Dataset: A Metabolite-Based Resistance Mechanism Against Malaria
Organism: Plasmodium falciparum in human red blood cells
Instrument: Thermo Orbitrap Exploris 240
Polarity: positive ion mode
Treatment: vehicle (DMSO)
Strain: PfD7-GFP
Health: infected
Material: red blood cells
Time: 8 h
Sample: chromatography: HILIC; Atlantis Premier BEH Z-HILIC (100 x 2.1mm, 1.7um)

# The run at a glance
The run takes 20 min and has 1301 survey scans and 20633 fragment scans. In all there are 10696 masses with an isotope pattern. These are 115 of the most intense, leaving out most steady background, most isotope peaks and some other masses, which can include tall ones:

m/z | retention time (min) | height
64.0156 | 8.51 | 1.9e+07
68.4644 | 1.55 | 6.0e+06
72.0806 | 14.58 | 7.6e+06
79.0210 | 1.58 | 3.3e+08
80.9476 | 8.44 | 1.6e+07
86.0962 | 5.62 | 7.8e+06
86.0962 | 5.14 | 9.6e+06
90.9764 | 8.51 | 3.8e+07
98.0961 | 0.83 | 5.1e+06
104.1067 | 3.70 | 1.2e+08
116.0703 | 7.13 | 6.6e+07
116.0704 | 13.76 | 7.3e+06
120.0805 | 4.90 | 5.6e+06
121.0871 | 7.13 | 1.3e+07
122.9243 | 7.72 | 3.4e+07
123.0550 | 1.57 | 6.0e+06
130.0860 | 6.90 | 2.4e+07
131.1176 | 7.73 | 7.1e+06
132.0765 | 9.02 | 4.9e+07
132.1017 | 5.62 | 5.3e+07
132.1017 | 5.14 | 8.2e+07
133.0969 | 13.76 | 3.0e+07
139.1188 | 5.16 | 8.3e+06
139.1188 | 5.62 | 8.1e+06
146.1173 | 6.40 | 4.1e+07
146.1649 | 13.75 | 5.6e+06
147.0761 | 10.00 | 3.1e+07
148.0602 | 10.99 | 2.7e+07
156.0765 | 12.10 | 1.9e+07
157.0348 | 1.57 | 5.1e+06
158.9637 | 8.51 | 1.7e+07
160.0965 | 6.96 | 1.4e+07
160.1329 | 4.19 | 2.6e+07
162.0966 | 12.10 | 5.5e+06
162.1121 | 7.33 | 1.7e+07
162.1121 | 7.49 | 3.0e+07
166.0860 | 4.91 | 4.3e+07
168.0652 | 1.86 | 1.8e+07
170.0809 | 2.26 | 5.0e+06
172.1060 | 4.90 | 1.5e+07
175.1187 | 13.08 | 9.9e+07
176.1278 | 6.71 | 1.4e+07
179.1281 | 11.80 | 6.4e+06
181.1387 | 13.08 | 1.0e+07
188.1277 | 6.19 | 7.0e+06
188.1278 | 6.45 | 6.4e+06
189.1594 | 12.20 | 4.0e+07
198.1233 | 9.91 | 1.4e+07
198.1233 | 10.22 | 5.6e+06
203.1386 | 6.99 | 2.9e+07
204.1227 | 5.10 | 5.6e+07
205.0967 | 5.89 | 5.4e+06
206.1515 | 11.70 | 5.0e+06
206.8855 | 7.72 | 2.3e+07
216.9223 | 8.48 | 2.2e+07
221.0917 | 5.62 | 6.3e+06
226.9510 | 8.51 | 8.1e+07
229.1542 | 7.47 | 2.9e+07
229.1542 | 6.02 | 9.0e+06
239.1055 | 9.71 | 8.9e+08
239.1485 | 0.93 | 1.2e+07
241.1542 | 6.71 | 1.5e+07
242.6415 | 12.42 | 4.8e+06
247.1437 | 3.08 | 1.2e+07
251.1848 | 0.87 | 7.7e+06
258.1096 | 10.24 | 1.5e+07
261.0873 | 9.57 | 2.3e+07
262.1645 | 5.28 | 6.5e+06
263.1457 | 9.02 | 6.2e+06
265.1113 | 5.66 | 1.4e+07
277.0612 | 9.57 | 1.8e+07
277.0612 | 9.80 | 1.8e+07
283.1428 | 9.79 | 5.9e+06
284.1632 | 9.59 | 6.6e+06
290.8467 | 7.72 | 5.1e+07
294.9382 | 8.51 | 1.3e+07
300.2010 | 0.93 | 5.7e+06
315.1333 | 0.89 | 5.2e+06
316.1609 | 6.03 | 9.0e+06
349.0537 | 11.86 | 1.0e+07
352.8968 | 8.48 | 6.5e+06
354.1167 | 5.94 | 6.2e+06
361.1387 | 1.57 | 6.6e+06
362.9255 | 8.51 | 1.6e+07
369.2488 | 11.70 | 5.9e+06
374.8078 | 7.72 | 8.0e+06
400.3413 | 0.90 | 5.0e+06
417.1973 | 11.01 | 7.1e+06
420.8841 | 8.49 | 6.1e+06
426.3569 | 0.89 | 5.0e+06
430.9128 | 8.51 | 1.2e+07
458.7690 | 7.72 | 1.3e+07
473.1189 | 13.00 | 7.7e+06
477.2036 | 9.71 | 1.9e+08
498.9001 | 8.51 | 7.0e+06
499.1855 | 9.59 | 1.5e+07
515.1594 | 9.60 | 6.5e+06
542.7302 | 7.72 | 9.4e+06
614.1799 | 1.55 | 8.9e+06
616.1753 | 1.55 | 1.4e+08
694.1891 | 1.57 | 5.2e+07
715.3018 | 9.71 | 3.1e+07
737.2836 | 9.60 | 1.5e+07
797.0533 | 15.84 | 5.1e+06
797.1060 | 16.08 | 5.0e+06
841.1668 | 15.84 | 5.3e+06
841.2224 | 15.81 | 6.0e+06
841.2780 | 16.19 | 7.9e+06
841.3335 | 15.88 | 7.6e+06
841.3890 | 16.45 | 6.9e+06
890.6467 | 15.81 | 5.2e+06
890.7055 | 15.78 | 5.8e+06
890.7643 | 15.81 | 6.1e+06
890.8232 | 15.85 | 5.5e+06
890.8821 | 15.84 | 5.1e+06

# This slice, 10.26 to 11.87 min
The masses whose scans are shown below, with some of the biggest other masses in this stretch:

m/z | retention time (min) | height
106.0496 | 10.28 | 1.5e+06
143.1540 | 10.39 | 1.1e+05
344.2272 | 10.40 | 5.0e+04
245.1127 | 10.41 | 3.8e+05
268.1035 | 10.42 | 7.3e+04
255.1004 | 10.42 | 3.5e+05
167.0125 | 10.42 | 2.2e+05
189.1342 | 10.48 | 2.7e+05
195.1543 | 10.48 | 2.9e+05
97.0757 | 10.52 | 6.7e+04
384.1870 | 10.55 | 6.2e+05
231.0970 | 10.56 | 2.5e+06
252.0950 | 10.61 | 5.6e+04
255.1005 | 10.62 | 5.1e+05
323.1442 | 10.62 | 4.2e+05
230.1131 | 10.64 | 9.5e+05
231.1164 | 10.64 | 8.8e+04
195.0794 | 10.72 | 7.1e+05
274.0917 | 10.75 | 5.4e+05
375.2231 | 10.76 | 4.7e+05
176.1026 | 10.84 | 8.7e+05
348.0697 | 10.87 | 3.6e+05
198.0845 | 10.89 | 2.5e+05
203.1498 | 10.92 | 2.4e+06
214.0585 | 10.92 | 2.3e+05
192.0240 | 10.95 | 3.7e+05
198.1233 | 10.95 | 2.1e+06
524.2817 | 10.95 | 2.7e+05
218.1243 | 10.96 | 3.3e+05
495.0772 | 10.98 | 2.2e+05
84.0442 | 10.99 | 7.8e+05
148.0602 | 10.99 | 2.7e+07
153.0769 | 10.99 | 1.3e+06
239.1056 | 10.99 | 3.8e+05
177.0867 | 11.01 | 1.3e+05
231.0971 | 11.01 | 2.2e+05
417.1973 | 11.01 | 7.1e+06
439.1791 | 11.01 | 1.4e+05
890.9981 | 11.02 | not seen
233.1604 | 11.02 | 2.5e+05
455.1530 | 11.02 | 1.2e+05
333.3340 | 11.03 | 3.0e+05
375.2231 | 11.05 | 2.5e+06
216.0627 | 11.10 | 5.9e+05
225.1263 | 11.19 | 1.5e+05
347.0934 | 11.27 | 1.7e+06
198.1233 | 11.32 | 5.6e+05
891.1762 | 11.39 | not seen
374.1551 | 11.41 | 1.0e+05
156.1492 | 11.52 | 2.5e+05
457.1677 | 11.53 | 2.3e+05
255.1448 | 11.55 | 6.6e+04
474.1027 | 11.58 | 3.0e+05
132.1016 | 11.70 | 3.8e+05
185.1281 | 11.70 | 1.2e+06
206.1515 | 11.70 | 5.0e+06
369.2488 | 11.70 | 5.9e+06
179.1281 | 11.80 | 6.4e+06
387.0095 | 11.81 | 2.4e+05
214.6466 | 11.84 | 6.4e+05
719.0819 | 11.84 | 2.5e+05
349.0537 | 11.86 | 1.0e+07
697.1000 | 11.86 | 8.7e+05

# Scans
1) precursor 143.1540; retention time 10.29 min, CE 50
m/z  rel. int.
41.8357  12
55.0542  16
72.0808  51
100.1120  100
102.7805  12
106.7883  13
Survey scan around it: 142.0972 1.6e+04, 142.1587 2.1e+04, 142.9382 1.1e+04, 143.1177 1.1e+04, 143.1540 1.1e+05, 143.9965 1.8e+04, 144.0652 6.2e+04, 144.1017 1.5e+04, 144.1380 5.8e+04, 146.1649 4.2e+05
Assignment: The ion is C8H19N2+.
Peak formulas, by exact mass:
  m/z 100.1120 C6H14N+ (loss of C2H5N)
  m/z 72.0808 C4H10N+ (loss of C4H9N)
  m/z 55.0542 C4H7+ (loss of C4H12N2)

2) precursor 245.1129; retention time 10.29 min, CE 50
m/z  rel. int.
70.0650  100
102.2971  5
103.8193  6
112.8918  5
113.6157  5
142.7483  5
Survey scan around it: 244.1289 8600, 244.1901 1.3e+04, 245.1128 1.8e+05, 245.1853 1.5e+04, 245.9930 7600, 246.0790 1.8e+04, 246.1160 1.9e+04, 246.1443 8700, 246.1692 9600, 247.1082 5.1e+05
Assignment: [M+H]+ of C10H16N2O5; probably Prolylglutamic acid, O=C(O)CCC(NC(=O)C1CCCN1)C(=O)O or a near isomer. Likely class: Carboxylic acids and derivatives.
Peak formulas, by exact mass:
  m/z 70.0650 C4H8N+ (loss of C6H9NO5)

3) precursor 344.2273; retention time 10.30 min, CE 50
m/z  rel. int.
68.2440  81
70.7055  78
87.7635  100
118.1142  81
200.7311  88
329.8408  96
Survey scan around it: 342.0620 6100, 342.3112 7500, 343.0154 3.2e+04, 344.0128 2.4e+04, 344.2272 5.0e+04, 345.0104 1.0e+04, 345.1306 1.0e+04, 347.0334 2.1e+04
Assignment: Tentative composition C14H34NO8+. A better scan would help confirm this. Some main peaks are unassigned, so the spectrum may be mixed.

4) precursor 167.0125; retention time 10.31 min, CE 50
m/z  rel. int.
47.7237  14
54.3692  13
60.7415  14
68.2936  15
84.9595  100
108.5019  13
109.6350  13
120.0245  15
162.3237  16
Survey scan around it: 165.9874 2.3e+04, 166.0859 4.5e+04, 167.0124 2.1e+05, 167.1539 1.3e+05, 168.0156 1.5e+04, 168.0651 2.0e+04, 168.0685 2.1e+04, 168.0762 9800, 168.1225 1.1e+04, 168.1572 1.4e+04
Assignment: Reads as inorganic or metal-containing ion. A better scan would help confirm this.

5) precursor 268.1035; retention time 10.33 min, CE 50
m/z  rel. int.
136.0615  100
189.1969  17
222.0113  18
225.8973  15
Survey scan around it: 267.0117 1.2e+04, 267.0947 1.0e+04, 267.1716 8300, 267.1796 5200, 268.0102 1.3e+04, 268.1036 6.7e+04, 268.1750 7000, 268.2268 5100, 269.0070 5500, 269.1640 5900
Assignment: Ion C10H14N5O4+, likely [M+H]+ of C10H13N5O4; structure open.
Ranked candidates for C10H13N5O4 [M+H]+:
  2-(hydroxymethyl)-5-(2-imino-1H-purin-9-yl)oxolane-3,4-diol, N=c1nc2c(c[nH]1)ncn2C1OC(CO)C(O)C1O 0.15
  Adenosine, Nc1ncnc2c1ncn2C1OC(CO)C(O)C1O 0.06
  2-(6-aminopurin-9-yl)oxane-3,4,5-triol, Nc1ncnc2c1ncn2C1OCC(O)C(O)C1O 0.05
  other 0.74
Peak formulas, by exact mass:
  m/z 136.0615 C5H6N5+ (loss of C5H8O4)

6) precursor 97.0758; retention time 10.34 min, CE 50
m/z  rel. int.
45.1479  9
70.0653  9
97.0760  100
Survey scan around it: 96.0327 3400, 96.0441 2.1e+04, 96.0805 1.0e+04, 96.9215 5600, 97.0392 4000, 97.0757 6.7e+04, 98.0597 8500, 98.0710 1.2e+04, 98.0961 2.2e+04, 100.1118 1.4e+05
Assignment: Ion C5H9N2+, likely [M+H]+ of C5H8N2; structure open. A better scan would help confirm this.
Ranked candidates for C5H8N2 [M+H]+:
  3,5-Dimethylpyrazole, Cc1cc(C)[nH]n1 0.25
  1,5-dimethyl-1H-Pyrazole, Cc1ccnn1C 0.06
  4,5-dimethyl-1H-imidazole, Cc1nc[nH]c1C 0.06
  1,4-Dimethyl-1H-imidazole, Cc1cn(C)cn1 0.04
  other 0.59
Peak formulas, by exact mass:
  m/z 97.0760 precursor
  m/z 70.0653 C4H8N+ (loss of HCN)

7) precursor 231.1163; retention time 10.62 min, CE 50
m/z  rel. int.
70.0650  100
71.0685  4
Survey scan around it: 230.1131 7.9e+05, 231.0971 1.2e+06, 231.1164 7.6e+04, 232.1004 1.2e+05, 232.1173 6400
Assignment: [M+H]+ of C9H15N3O4; a weak lead is prolylasparagine, NC(=O)CC(NC(=O)C1CCCN1)C(=O)O or something close to it. The selected precursor is its M+1 isotope peak. The spectrum may be mixed.

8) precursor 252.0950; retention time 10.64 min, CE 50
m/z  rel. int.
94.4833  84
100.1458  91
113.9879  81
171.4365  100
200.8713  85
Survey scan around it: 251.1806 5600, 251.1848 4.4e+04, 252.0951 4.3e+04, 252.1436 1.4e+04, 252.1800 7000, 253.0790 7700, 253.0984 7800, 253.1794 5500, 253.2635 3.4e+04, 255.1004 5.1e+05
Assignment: The ion is C9H15N3NaO4+. This ion alone may not settle the call. Some main peaks are unassigned, so the spectrum may be mixed.

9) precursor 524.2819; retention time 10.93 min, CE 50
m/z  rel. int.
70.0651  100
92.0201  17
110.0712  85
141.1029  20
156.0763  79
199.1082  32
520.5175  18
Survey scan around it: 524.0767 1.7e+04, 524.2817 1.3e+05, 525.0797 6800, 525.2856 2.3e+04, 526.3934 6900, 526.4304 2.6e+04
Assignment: Ion C23H38N7O7+, likely [M+H]+ of C23H37N7O7; structure open. Likely class: Polypeptides. A better scan would help confirm this.
Ranked candidates for C23H37N7O7 [M+H]+:
  CC(NC(=O)C1CCCN1C(=O)C(N)C(C)O)C(=O)NC(C(=O)NC(Cc1cnc[nH]1)C(=O)O)C(C)C (in silico) 0.15
  other 0.85
Peak formulas, by exact mass:
  m/z 199.1082 C9H15N2O3+
  m/z 156.0763 C6H10N3O2+
  m/z 141.1029 C7H13N2O+
  m/z 110.0712 C5H8N3+
  m/z 70.0651 C4H8N+

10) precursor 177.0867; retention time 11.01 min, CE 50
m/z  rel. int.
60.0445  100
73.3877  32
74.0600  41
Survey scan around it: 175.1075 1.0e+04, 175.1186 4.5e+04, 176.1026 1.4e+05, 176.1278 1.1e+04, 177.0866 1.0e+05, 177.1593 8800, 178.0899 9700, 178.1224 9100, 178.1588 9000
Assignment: Ion C6H13N2O4+, likely [M+H]+ of C6H12N2O4; structure open.
Peak formulas, by exact mass:
  m/z 74.0600 C3H8NO+ (loss of C3H5NO3)
  m/z 60.0445 C2H6NO+ (loss of C4H7NO3)

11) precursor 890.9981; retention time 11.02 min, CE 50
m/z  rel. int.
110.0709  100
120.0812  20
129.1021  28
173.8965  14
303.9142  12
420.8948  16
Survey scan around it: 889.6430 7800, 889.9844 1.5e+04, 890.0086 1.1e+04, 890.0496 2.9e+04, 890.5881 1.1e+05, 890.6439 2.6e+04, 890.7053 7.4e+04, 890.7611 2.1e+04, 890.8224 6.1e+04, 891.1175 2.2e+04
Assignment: Low-mass fragments fit 129.1021 C6H13N2O+, 110.0709 C5H8N3+. Often a marker: 110.0709 (histidine immonium); isomers are possible. Formula: undetermined. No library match.

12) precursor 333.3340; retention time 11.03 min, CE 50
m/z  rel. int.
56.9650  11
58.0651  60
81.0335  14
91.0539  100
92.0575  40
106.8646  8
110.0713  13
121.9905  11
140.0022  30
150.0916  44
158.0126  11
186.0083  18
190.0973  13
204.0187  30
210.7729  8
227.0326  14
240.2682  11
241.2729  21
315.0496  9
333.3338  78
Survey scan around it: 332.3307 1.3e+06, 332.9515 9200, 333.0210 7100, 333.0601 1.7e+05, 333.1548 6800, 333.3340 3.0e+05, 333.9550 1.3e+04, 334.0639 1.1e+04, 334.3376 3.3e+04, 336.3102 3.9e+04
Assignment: The ion is C23H42N+. The selected precursor is its M+1 isotope peak.

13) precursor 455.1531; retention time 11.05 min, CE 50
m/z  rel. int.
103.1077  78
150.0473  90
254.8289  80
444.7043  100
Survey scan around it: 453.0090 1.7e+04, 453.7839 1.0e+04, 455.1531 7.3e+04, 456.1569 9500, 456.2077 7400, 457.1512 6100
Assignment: The ion is C17H28KN4O8+. This ion alone may not settle the call. Some main peaks are unassigned, so the spectrum may be mixed.

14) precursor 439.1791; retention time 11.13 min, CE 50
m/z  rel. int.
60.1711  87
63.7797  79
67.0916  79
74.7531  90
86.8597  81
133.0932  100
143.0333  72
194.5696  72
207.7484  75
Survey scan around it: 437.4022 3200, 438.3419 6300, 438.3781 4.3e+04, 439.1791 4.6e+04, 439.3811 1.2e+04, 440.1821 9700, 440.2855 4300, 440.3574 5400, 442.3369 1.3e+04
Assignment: Comes out with scan 13, and the two masses fit one molecule, C17H28N4O8, as [M+K]+ there and [M+Na]+ here. That would make the ion C17H28N4NaO8+.

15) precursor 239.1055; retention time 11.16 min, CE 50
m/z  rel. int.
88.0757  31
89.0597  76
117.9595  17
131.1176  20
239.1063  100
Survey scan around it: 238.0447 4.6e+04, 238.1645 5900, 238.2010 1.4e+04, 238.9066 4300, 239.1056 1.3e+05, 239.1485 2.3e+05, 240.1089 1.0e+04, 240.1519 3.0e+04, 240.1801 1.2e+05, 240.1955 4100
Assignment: [M+H]+ of C8H18N2O4S; best candidate, uncertain: 4-(2-Hydroxyethyl)-1-piperazineethanesulfonic acid, O=S(=O)(O)CCN1CCN(CCO)CC1. The spectrum may be mixed.
Ranked candidates for C8H18N2O4S [M+H]+:
  4-(2-Hydroxyethyl)-1-piperazineethanesulfonic acid, O=S(=O)(O)CCN1CCN(CCO)CC1 0.60
  other 0.40
Peak formulas, by exact mass:
  m/z 239.1063 precursor
  m/z 131.1176 C6H15N2O+ (loss of C2H4O3S)
  m/z 117.9595 C2NO3S+
  m/z 89.0597 C4H9O2+ (loss of C4H10N2O2S)
  m/z 88.0757 C4H10NO+ (loss of C4H9NO3S)

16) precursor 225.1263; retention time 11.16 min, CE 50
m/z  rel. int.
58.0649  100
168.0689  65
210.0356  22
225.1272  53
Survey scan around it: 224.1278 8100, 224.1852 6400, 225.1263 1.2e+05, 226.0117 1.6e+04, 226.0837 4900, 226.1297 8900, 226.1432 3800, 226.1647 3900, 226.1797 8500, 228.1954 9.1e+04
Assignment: Ion C8H21N2O3S+, likely [M+H]+ of C8H20N2O3S; structure open.
Peak formulas, by exact mass:
  m/z 225.1272 precursor
  m/z 168.0689 C5H14NO3S+ (loss of C3H7N)
  m/z 58.0649 C3H8N+ (loss of C5H13NO3S)

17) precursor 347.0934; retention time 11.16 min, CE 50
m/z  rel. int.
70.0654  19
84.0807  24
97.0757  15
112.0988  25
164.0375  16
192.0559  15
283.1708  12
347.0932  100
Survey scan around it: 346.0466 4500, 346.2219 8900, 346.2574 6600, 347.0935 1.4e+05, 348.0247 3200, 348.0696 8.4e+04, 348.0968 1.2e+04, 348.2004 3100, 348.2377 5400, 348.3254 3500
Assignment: Ion C10H23N2O7S2+, likely [M+H]+ of C10H22N2O7S2; structure open. A better scan would help confirm this.
Ranked candidates for C10H22N2O7S2 [M+H]+:
  O=S(=O)(O)CCOCCN1CCN(CCS(=O)(=O)O)CC1 (in silico) 0.19
  O=S(=O)(O)CCOS(=O)(=O)CCN1CCN(CCO)CC1 0.05
  other 0.76
Peak formulas, by exact mass:
  m/z 347.0932 precursor
  m/z 164.0375 C5H10NO3S+ (loss of C5H13NO4S)
  m/z 97.0757 C5H9N2+
  m/z 84.0807 C5H10N+
  m/z 70.0654 C4H8N+

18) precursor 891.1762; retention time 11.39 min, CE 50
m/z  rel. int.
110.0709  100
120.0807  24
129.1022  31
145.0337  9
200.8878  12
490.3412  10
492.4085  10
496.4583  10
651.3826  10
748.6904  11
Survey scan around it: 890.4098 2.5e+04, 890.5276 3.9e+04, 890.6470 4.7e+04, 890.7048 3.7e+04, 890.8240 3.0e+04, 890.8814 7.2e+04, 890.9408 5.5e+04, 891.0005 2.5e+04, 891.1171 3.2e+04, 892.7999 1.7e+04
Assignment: Low-mass fragments fit 129.1022 C6H13N2O+, 120.0807 C8H10N+, 110.0709 C5H8N3+. Often a marker: 120.0807 (phenylalanine immonium), 110.0709 (histidine immonium); isomers are possible. Formula: undetermined. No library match.

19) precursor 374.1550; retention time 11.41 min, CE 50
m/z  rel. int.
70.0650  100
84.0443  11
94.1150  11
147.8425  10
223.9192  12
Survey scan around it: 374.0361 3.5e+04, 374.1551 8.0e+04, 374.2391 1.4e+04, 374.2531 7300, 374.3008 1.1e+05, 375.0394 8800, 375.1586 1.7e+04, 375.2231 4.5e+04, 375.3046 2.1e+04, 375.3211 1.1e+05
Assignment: Ion C15H24N3O8+, likely [M+H]+ of C15H23N3O8; structure open. A better scan would help confirm this. The spectrum may be mixed.
Peak formulas, by exact mass:
  m/z 84.0443 C4H6NO+
  m/z 70.0650 C4H8N+

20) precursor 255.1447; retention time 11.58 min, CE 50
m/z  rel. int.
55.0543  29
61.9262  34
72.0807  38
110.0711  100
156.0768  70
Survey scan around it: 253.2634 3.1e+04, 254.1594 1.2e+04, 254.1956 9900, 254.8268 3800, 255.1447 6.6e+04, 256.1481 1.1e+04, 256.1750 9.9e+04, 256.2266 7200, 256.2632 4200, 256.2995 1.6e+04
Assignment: Ion C11H19N4O3+, likely [M+H]+ of C11H18N4O3; structure open. Likely class: Carboxylic acids and derivatives.
Ranked candidates for C11H18N4O3 [M+H]+:
  valylhistidine, CC(C)C(N)C(=O)NC(Cc1cnc[nH]1)C(=O)O 0.37
  histidyl-dl-valine, CC(C)C(NC(=O)C(N)Cc1cnc[nH]1)C(=O)O 0.05
  other 0.58
Peak formulas, by exact mass:
  m/z 156.0768 C6H10N3O2+ (loss of C5H9NO)
  m/z 110.0711 C5H8N3+ (loss of C6H11NO3)
  m/z 72.0807 C4H10N+ (loss of C7H9N3O3)
  m/z 55.0543 C4H7+

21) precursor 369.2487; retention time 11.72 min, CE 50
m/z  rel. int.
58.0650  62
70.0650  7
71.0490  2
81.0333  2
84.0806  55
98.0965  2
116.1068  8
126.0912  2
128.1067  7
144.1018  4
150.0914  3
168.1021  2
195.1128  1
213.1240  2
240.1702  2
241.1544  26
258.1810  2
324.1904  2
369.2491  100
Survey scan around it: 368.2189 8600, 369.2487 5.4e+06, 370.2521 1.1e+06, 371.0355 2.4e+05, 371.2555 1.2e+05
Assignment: Tentative composition C18H33N4O4+.
Peak formulas, by exact mass:
  m/z 369.2491 precursor
  m/z 241.1544 C12H21N2O3+ (loss of C6H12N2O)
  m/z 150.0914 C9H12NO+
  m/z 144.1018 C7H14NO2+
  m/z 128.1067 C7H14NO+
  m/z 116.1068 C6H14NO+
  m/z 84.0806 C5H10N+
  m/z 70.0650 C4H8N+
  m/z 58.0650 C3H8N+

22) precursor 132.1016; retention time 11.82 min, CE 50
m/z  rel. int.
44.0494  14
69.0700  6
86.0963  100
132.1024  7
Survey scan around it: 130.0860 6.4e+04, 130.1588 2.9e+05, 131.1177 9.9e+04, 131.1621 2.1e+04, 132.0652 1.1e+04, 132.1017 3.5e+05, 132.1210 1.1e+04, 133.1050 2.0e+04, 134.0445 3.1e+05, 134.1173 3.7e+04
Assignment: [M+H]+ of C6H13NO2; probably Leucine, CC(C)CC(N)C(=O)O or a near isomer. Likely class: Carboxylic acids and derivatives.
Peak formulas, by exact mass:
  m/z 132.1024 precursor
  m/z 86.0963 C5H12N+ (loss of CH2O2)
  m/z 69.0700 C5H9+ (loss of CH5NO2)
  m/z 44.0494 C2H6N+ (loss of C4H8O2)

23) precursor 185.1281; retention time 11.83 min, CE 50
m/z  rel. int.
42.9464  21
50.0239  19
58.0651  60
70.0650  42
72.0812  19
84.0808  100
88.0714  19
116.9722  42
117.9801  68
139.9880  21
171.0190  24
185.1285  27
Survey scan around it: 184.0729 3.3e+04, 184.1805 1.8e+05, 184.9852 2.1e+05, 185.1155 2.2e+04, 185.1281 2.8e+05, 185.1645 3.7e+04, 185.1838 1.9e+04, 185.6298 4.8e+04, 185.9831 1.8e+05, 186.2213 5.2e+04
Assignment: Reads as multiply charged ion. This ion alone may not settle the call. The spectrum may be mixed.

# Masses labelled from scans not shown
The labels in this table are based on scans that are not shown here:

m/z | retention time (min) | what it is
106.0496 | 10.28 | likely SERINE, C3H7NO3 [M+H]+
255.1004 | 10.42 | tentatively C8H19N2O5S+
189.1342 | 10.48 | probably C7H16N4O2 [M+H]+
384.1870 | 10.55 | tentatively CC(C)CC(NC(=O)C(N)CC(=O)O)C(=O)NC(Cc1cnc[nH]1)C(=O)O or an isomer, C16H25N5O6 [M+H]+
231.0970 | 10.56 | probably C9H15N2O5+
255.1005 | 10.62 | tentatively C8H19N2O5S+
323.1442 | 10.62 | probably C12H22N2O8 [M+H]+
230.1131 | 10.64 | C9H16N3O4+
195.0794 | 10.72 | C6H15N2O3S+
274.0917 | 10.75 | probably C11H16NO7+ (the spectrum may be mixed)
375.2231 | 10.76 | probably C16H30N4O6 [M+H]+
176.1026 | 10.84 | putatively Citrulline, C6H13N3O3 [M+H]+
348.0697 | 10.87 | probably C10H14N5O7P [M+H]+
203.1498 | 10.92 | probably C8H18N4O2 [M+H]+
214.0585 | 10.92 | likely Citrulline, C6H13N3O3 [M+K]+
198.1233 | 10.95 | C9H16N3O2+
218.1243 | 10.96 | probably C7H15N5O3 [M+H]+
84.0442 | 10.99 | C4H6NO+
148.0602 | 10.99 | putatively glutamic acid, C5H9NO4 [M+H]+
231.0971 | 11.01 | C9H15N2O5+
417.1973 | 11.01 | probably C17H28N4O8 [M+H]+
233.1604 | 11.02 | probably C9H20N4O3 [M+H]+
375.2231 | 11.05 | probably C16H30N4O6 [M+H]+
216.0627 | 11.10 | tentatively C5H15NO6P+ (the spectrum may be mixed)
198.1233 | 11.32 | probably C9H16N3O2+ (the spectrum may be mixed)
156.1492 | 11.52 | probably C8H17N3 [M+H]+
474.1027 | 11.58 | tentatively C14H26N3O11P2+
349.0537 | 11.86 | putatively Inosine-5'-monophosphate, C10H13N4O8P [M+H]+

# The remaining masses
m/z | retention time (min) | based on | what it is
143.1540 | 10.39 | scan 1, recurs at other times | C8H19N2+ (perhaps background, or a peak's tail)
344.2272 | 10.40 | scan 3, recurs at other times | tentatively C14H34NO8+ (the spectrum may be mixed) (perhaps background, or a peak's tail)
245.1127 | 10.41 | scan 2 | likely Prolylglutamic acid or an isomer, C10H16N2O5 [M+H]+
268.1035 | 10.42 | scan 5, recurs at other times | probably C10H13N5O4 [M+H]+ (perhaps background, or a peak's tail)
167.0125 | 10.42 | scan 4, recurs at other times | probably an inorganic or metal-containing ion (perhaps background, or a peak's tail)
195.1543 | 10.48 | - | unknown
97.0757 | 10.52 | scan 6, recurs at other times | probably C5H8N2 [M+H]+ (perhaps background, or a peak's tail)
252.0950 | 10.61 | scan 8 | probably C9H15N3NaO4+ (the spectrum may be mixed)
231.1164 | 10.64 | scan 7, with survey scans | probably an isotope peak of 230.1131
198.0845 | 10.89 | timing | probably [M+Na]+ of the molecule that gives 176.1026 (putatively Citrulline)
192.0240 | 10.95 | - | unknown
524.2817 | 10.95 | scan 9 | probably C23H37N7O7 [M+H]+
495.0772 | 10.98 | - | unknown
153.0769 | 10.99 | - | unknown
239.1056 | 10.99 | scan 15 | tentatively 4-(2-Hydroxyethyl)-1-piperazineethanesulfonic acid, C8H18N2O4S [M+H]+ (the spectrum may be mixed), usually a lab contaminant
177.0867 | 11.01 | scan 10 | probably C6H12N2O4 [M+H]+
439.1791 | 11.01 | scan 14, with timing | probably [M+Na]+ of the molecule that gives 417.1973 (C17H28N4O8)
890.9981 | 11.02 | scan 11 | unknown
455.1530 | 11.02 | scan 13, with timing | probably [M+K]+ of the molecule that gives 417.1973 (C17H28N4O8)
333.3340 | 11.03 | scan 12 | perhaps an isotope peak of C23H42N+
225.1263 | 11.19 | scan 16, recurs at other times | probably C8H20N2O3S [M+H]+ (perhaps background, or a peak's tail)
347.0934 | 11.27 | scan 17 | probably C10H22N2O7S2 [M+H]+
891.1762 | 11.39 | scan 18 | unknown
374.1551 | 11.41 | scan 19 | probably C15H23N3O8 [M+H]+ (the spectrum may be mixed)
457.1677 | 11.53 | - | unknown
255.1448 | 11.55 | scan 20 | probably C11H18N4O3 [M+H]+
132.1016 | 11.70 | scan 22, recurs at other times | likely Leucine or an isomer, C6H13NO2 [M+H]+ (perhaps background, or a peak's tail)
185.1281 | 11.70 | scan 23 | probably a multiply charged ion
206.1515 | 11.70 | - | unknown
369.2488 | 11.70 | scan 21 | tentatively C18H33N4O4+
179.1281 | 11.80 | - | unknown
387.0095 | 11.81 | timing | probably [M+K]+ of the molecule that gives 349.0537 (putatively Inosine-5'-monophosphate)
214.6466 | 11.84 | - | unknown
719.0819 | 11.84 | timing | probably [2M+Na]+ of the molecule that gives 349.0537 (putatively Inosine-5'-monophosphate)
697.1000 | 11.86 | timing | probably [2M+H]+ of the molecule that gives 349.0537 (putatively Inosine-5'-monophosphate)

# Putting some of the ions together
- At 10.84 min, 2 masses probably come from one molecule, putatively Citrulline (C6H13N3O3): 176.1026 [M+H]+ and 198.0845 [M+Na]+.
- At 11.01 min, 3 masses probably come from one molecule, C17H28N4O8: 417.1973 [M+H]+, 439.1791 [M+Na]+ and 455.1530 [M+K]+.
- At 11.86 min, 4 masses probably come from one molecule, putatively Inosine-5'-monophosphate (C10H13N4O8P): 349.0537 [M+H]+, 387.0095 [M+K]+, 697.1000 [2M+H]+ and 719.0819 [2M+Na]+.